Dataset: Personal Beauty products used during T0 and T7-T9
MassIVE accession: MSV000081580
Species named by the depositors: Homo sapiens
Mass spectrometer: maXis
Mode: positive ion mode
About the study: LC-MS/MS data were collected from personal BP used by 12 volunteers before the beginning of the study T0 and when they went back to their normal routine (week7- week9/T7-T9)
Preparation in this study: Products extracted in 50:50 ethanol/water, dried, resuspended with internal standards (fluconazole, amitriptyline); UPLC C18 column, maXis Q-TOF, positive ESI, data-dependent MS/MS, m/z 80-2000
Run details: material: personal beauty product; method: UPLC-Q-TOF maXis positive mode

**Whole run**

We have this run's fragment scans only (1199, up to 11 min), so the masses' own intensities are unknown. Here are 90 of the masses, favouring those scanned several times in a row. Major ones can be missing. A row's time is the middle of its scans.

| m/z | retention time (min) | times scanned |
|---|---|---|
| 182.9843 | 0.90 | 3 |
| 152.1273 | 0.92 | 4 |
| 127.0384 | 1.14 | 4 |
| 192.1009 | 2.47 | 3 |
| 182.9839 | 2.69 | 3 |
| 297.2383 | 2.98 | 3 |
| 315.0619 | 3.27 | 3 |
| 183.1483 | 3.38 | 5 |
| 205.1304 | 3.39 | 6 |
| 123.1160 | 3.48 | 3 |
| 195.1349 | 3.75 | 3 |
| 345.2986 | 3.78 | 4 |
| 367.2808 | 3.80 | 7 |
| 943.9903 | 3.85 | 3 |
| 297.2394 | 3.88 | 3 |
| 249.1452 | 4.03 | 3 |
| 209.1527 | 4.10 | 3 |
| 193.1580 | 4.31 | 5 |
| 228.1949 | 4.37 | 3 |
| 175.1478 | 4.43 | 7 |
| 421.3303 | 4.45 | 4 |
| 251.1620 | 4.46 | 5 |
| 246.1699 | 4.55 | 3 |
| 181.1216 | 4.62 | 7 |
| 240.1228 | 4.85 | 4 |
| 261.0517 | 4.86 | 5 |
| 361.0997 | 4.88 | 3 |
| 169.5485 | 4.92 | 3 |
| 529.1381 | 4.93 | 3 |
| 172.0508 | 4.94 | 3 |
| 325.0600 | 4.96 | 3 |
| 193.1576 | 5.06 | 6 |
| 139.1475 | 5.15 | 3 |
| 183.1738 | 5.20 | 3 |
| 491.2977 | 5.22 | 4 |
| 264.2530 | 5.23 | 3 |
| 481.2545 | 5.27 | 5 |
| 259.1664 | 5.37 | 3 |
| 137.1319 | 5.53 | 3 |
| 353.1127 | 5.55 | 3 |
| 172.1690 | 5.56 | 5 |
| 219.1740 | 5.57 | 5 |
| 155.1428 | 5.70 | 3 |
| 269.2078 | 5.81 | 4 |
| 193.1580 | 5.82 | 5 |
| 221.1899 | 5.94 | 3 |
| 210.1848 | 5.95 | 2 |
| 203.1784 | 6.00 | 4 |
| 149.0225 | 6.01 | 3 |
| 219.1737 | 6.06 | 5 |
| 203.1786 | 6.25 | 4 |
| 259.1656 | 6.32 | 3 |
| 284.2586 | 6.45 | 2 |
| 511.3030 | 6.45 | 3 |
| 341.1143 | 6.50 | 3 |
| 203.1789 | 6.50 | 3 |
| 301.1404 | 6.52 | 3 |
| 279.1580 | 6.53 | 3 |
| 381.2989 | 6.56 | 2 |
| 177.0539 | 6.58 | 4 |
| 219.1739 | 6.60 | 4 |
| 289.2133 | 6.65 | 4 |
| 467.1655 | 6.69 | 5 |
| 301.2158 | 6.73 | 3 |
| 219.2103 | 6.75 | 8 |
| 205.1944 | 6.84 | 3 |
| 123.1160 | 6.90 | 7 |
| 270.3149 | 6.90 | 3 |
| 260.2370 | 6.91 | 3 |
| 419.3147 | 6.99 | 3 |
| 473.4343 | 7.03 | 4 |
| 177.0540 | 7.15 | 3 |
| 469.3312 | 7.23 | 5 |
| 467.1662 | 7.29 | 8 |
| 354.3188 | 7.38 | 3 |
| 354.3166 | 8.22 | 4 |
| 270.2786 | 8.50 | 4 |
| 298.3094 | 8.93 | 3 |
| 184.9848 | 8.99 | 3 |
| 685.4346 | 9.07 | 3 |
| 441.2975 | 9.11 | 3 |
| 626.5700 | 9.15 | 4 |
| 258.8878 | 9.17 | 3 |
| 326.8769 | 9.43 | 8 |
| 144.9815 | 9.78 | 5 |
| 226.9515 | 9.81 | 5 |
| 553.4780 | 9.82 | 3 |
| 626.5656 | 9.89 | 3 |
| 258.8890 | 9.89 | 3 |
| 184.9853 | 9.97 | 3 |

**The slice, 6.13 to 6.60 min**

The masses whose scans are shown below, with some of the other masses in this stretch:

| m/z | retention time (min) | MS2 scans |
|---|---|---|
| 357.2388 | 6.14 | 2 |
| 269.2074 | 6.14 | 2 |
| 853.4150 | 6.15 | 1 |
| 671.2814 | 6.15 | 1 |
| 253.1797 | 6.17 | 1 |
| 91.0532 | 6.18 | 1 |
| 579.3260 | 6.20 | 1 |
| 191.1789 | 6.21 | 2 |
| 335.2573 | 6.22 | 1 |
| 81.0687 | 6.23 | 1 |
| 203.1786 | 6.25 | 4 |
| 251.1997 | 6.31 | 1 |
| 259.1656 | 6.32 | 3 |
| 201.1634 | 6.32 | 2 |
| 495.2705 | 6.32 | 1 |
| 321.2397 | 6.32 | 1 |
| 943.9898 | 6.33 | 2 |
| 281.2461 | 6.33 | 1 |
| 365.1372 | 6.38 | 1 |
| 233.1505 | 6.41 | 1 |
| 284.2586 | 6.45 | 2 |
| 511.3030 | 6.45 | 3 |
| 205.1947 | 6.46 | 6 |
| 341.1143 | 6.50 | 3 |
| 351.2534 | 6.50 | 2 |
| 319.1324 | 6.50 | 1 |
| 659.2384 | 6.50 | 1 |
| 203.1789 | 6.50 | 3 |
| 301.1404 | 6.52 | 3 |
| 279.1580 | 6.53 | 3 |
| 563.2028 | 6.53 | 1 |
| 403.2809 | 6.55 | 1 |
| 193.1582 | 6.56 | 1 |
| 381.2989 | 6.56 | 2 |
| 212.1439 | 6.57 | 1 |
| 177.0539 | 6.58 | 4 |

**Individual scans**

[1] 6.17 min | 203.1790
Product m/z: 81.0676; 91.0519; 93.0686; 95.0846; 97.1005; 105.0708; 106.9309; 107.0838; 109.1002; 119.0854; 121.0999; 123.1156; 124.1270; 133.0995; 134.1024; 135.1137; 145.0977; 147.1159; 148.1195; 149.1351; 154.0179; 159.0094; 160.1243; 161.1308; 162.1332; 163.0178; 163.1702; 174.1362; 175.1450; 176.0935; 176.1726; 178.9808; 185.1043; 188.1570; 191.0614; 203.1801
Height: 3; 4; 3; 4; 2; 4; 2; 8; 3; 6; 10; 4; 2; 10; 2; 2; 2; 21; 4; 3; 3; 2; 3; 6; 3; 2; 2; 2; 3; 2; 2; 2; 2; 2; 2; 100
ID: The ion is C15H23+. Estimated probability 1.00.
Assigned peaks:
- 93.0686 C7H9+ loss of C8H14
- 95.0846 C7H11+ loss of C8H12
- 97.1005 C7H13+ loss of C8H10
- 105.0708 C8H9+ loss of C7H14
- 109.1002 C8H13+ loss of C7H10
- 119.0854 C9H11+ loss of C6H12
- 121.0999 C9H13+ loss of C6H10
- 123.1156 C9H15+ loss of C6H8
- 147.1159 C11H15+ loss of C4H8
- 203.1801 C15H23+ (precursor)

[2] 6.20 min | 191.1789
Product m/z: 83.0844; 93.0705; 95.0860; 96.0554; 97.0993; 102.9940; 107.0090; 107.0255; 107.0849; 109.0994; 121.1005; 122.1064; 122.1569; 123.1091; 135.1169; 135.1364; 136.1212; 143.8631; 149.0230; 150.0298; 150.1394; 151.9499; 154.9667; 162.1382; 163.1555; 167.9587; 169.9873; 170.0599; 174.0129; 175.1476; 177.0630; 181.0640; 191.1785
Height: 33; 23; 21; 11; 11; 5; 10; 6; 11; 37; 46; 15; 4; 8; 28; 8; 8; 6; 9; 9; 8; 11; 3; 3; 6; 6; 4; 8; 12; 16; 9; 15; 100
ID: The ion is C14H23+.

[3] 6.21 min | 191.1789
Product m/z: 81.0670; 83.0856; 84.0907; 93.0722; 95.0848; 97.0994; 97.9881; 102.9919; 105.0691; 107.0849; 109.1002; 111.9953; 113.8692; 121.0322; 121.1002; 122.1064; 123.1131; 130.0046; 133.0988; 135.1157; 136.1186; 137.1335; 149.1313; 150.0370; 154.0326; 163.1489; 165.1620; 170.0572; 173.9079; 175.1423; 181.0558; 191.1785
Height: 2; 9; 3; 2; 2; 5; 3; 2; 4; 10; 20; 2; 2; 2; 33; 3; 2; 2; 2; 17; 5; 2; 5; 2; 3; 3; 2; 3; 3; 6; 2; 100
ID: The ion is C14H23+. Estimated probability 1.00.
Assigned peaks:
- 83.0856 C6H11+ loss of C8H12
- 95.0848 C7H11+ loss of C7H12
- 105.0691 C8H9+ loss of C6H14
- 107.0849 C8H11+ loss of C6H12
- 109.1002 C8H13+ loss of C6H10
- 121.1002 C9H13+ loss of C5H10
- 135.1157 C10H15+ loss of C4H8
- 137.1335 C10H17+ loss of C4H6
- 149.1313 C11H17+ loss of C3H6
- 163.1489 C12H19+ loss of C2H4
- 191.1785 C14H23+ (precursor)

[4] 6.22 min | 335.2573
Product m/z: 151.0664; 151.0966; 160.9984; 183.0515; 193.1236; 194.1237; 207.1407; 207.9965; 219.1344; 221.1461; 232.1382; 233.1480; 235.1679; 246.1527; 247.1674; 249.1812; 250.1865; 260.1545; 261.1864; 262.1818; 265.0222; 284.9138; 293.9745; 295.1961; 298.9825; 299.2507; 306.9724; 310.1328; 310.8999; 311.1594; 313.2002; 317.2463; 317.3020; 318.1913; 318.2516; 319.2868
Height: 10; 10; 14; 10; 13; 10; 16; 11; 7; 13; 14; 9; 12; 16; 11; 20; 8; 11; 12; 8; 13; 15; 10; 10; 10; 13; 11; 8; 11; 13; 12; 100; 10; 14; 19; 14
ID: Tentative composition C21H35O3+. Much of the strong signal is not assigned to this ion.

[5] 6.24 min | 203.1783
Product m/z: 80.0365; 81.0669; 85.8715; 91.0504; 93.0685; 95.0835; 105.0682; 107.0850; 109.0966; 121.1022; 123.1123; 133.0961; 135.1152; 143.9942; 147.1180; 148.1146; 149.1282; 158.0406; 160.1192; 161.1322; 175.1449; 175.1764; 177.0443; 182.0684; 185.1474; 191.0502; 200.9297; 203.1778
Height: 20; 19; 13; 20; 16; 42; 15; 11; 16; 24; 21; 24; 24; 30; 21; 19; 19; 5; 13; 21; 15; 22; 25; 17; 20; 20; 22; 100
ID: Tentative composition C15H23+. Much of the strong signal is not assigned to this ion.

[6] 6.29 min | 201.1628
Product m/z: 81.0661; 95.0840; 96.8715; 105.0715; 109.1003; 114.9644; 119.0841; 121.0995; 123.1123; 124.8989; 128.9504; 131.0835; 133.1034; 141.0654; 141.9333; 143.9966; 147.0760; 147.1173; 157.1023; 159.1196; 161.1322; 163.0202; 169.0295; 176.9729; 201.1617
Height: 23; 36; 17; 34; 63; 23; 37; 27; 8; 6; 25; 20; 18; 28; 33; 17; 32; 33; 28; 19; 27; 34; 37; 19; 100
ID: Tentative composition C15H21+.

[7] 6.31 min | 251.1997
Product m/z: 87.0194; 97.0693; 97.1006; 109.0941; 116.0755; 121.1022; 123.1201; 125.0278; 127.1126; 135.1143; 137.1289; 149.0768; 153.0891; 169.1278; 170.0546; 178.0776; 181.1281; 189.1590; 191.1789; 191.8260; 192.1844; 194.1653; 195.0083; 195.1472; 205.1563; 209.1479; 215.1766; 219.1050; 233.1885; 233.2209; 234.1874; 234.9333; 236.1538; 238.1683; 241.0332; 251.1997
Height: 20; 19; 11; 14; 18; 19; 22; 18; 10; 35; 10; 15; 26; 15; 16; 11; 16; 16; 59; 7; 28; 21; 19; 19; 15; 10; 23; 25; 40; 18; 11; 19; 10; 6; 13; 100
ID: Tentative composition C16H27O2+. Much of the strong signal is not assigned to this ion.

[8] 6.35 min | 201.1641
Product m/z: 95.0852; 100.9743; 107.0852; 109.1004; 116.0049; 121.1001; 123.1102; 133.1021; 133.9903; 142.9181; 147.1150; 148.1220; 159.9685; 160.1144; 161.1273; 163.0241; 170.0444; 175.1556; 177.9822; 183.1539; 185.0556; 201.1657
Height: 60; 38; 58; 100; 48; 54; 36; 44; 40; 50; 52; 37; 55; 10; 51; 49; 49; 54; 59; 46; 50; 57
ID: Losses from the precursor: H2O to 183.1539, C5H8 to 133.1021. By mass alone: 133.1021 C10H13+.

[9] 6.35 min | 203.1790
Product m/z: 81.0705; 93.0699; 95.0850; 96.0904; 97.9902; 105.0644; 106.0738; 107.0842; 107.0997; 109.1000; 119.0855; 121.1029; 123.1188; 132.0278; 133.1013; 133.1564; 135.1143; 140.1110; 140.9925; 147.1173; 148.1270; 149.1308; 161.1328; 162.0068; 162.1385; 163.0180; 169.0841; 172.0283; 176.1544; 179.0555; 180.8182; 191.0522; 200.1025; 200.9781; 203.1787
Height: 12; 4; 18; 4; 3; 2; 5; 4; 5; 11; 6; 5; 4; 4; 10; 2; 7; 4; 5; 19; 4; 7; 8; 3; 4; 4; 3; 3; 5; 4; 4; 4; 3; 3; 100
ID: The ion is C15H23+. Estimated probability 1.00.
Assigned peaks:
- 81.0705 C6H9+ loss of C9H14
- 93.0699 C7H9+ loss of C8H14
- 95.0850 C7H11+ loss of C8H12
- 107.0842 C8H11+ loss of C7H12
- 109.1000 C8H13+ loss of C7H10
- 119.0855 C9H11+ loss of C6H12
- 133.1013 C10H13+ loss of C5H10
- 147.1173 C11H15+ loss of C4H8
- 161.1328 C12H17+ loss of C3H6
- 203.1787 C15H23+ (precursor)
Candidates for C15H24O [M+H-H2O]+, with the chance of each:
- b-Caryophyllene oxide, C=C1CCC2OC2(C)CCC2C1CC2(C)C: 25%
- other: 75%

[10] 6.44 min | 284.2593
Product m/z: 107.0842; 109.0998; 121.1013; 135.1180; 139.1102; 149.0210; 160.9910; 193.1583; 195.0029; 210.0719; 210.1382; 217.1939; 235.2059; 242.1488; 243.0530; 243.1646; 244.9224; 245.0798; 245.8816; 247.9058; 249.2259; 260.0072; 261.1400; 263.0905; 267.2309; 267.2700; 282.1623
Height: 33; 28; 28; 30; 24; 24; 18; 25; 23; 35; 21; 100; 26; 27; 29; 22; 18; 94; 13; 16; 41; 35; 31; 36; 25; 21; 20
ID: Tentative composition C17H34NO2+. Much of the strong signal is not assigned to this ion.

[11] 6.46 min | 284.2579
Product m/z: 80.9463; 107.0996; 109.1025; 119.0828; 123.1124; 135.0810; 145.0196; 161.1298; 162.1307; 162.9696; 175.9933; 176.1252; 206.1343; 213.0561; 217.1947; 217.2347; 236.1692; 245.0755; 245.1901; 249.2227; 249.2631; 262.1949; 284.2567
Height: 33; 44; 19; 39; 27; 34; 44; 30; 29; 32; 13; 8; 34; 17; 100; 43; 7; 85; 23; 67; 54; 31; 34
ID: Tentative composition C17H34NO2+. Much of the strong signal is not assigned to this ion.

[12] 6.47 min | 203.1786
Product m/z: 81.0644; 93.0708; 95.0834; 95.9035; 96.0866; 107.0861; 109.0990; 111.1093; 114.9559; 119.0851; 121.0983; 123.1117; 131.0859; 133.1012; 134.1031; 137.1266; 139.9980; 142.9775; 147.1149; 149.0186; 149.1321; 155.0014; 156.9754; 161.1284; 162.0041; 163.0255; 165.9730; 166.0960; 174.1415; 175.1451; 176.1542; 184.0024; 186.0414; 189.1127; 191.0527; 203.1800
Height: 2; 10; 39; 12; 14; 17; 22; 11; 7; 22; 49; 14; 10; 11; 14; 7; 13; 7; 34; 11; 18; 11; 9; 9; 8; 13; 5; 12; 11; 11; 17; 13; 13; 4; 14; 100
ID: Tentative composition C15H23+. Much of the strong signal is not assigned to this ion.

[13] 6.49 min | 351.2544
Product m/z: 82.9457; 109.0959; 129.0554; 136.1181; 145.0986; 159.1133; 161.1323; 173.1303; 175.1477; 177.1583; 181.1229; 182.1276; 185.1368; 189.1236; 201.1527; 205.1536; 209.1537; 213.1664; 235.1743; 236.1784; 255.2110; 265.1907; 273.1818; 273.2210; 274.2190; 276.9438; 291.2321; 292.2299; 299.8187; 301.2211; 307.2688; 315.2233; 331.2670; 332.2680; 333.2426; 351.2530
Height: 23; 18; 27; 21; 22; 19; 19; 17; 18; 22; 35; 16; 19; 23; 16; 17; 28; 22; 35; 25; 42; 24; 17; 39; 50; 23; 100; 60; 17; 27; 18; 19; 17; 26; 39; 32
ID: Tentative composition C21H35O4+. Much of the strong signal is not assigned to this ion.

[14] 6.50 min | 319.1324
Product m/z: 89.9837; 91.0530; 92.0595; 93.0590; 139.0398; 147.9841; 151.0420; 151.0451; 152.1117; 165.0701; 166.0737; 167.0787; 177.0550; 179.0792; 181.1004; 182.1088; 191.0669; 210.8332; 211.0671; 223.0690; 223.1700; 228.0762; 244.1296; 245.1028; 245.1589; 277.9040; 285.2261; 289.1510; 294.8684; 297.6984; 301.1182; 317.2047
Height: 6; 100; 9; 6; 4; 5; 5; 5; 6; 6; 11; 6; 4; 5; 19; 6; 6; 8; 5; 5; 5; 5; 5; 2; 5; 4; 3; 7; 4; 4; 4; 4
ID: Tentative composition C21H19O3+. Estimated probability 0.58.
Assigned peaks:
- 91.0530 C7H7+
- 165.0701 C13H9+ loss of C8H10O3
- 181.1004 C14H13+ loss of C7H6O3
Candidates for C21H18O3 [M+H]+, with the chance of each:
- 3,4-bis(phenylmethoxy)benzaldehyde, O=Cc1ccc(OCc2ccccc2)c(OCc2ccccc2)c1: 19%
- benzyl 2-phenylmethoxybenzoate, O=C(OCc1ccccc1)c1ccccc1OCc1ccccc1: 4%
- other: 77%

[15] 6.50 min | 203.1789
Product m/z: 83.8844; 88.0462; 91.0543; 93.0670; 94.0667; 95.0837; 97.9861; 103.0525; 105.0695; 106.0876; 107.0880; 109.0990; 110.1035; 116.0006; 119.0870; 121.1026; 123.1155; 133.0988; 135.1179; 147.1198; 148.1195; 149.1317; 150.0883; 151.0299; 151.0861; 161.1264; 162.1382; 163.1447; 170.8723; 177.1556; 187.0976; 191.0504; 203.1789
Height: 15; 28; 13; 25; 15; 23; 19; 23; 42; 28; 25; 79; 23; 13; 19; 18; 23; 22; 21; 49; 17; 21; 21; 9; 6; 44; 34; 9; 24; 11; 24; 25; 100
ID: The ion is C15H23+. Much of the strong signal is not assigned to this ion.

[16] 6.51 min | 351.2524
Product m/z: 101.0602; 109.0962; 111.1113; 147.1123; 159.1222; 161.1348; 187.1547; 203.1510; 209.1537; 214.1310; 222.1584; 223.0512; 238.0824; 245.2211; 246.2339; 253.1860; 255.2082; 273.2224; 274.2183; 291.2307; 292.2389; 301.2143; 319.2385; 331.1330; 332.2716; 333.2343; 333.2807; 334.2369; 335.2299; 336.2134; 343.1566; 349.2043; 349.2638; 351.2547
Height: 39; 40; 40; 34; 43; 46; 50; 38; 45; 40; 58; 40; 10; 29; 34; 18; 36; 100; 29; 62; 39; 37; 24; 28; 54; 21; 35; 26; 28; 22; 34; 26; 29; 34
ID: Tentative composition C21H35O4+. Much of the strong signal is not assigned to this ion.

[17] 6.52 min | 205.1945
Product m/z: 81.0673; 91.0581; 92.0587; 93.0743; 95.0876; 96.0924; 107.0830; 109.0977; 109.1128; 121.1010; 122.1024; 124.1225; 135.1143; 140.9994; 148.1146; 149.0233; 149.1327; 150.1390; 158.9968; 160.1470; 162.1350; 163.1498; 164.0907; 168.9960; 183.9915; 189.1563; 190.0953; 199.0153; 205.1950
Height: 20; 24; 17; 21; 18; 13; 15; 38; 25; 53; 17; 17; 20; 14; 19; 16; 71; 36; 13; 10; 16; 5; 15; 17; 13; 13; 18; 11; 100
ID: The ion is C15H25+. Much of the strong signal is not assigned to this ion.

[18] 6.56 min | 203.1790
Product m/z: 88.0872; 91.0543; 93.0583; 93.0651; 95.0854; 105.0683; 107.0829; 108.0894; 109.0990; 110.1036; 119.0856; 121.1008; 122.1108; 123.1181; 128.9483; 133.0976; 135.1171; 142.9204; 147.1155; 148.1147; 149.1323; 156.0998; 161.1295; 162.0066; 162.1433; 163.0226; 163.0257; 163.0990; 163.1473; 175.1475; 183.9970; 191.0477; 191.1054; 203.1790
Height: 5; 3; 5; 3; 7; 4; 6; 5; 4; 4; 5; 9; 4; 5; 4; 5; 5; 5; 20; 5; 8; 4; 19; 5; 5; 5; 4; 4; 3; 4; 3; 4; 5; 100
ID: The ion is C15H23+.

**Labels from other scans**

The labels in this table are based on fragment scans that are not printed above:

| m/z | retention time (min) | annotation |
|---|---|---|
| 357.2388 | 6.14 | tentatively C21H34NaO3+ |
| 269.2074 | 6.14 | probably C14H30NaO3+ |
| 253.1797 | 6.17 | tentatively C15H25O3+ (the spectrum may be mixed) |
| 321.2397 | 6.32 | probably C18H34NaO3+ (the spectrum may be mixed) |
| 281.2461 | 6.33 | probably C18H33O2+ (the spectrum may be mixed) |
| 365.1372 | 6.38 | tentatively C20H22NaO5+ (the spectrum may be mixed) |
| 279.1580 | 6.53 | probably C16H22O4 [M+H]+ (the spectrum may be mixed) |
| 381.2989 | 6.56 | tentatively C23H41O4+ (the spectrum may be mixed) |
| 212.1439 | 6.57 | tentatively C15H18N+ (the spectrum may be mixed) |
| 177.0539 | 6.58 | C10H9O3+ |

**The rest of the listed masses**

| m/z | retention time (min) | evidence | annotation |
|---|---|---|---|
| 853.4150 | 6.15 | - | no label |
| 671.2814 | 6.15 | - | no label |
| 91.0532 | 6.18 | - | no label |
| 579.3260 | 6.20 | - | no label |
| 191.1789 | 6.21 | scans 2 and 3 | probably C14H23+ |
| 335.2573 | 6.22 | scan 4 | tentatively C21H35O3+ (the spectrum may be mixed) |
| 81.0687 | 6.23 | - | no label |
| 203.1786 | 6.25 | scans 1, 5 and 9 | C15H23+ |
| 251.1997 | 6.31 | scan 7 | tentatively C16H27O2+ (the spectrum may be mixed) |
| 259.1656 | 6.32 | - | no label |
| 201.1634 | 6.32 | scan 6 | tentatively C15H21+ |
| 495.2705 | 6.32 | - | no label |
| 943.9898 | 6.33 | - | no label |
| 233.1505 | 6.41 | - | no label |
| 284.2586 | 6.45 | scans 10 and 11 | tentatively C17H34NO2+ (the spectrum may be mixed) |
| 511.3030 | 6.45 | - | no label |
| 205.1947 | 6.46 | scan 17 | probably C15H25+ (the spectrum may be mixed) |
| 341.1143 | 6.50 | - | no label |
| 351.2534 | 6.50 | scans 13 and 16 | tentatively C21H35O4+ (the spectrum may be mixed) |
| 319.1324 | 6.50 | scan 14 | tentatively C21H19O3+ |
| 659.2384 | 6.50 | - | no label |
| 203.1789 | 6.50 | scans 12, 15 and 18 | tentatively C15H23+ (the spectrum may be mixed) |
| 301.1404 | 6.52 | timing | probably [M+Na]+ of the molecule that gives 279.1580 (C16H22O4) |
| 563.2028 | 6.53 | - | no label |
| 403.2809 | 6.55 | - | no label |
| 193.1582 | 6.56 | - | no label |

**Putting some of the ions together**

- At 6.53 min, 2 masses probably come from one molecule, C16H22O4: 279.1580 [M+H]+ and 301.1404 [M+Na]+.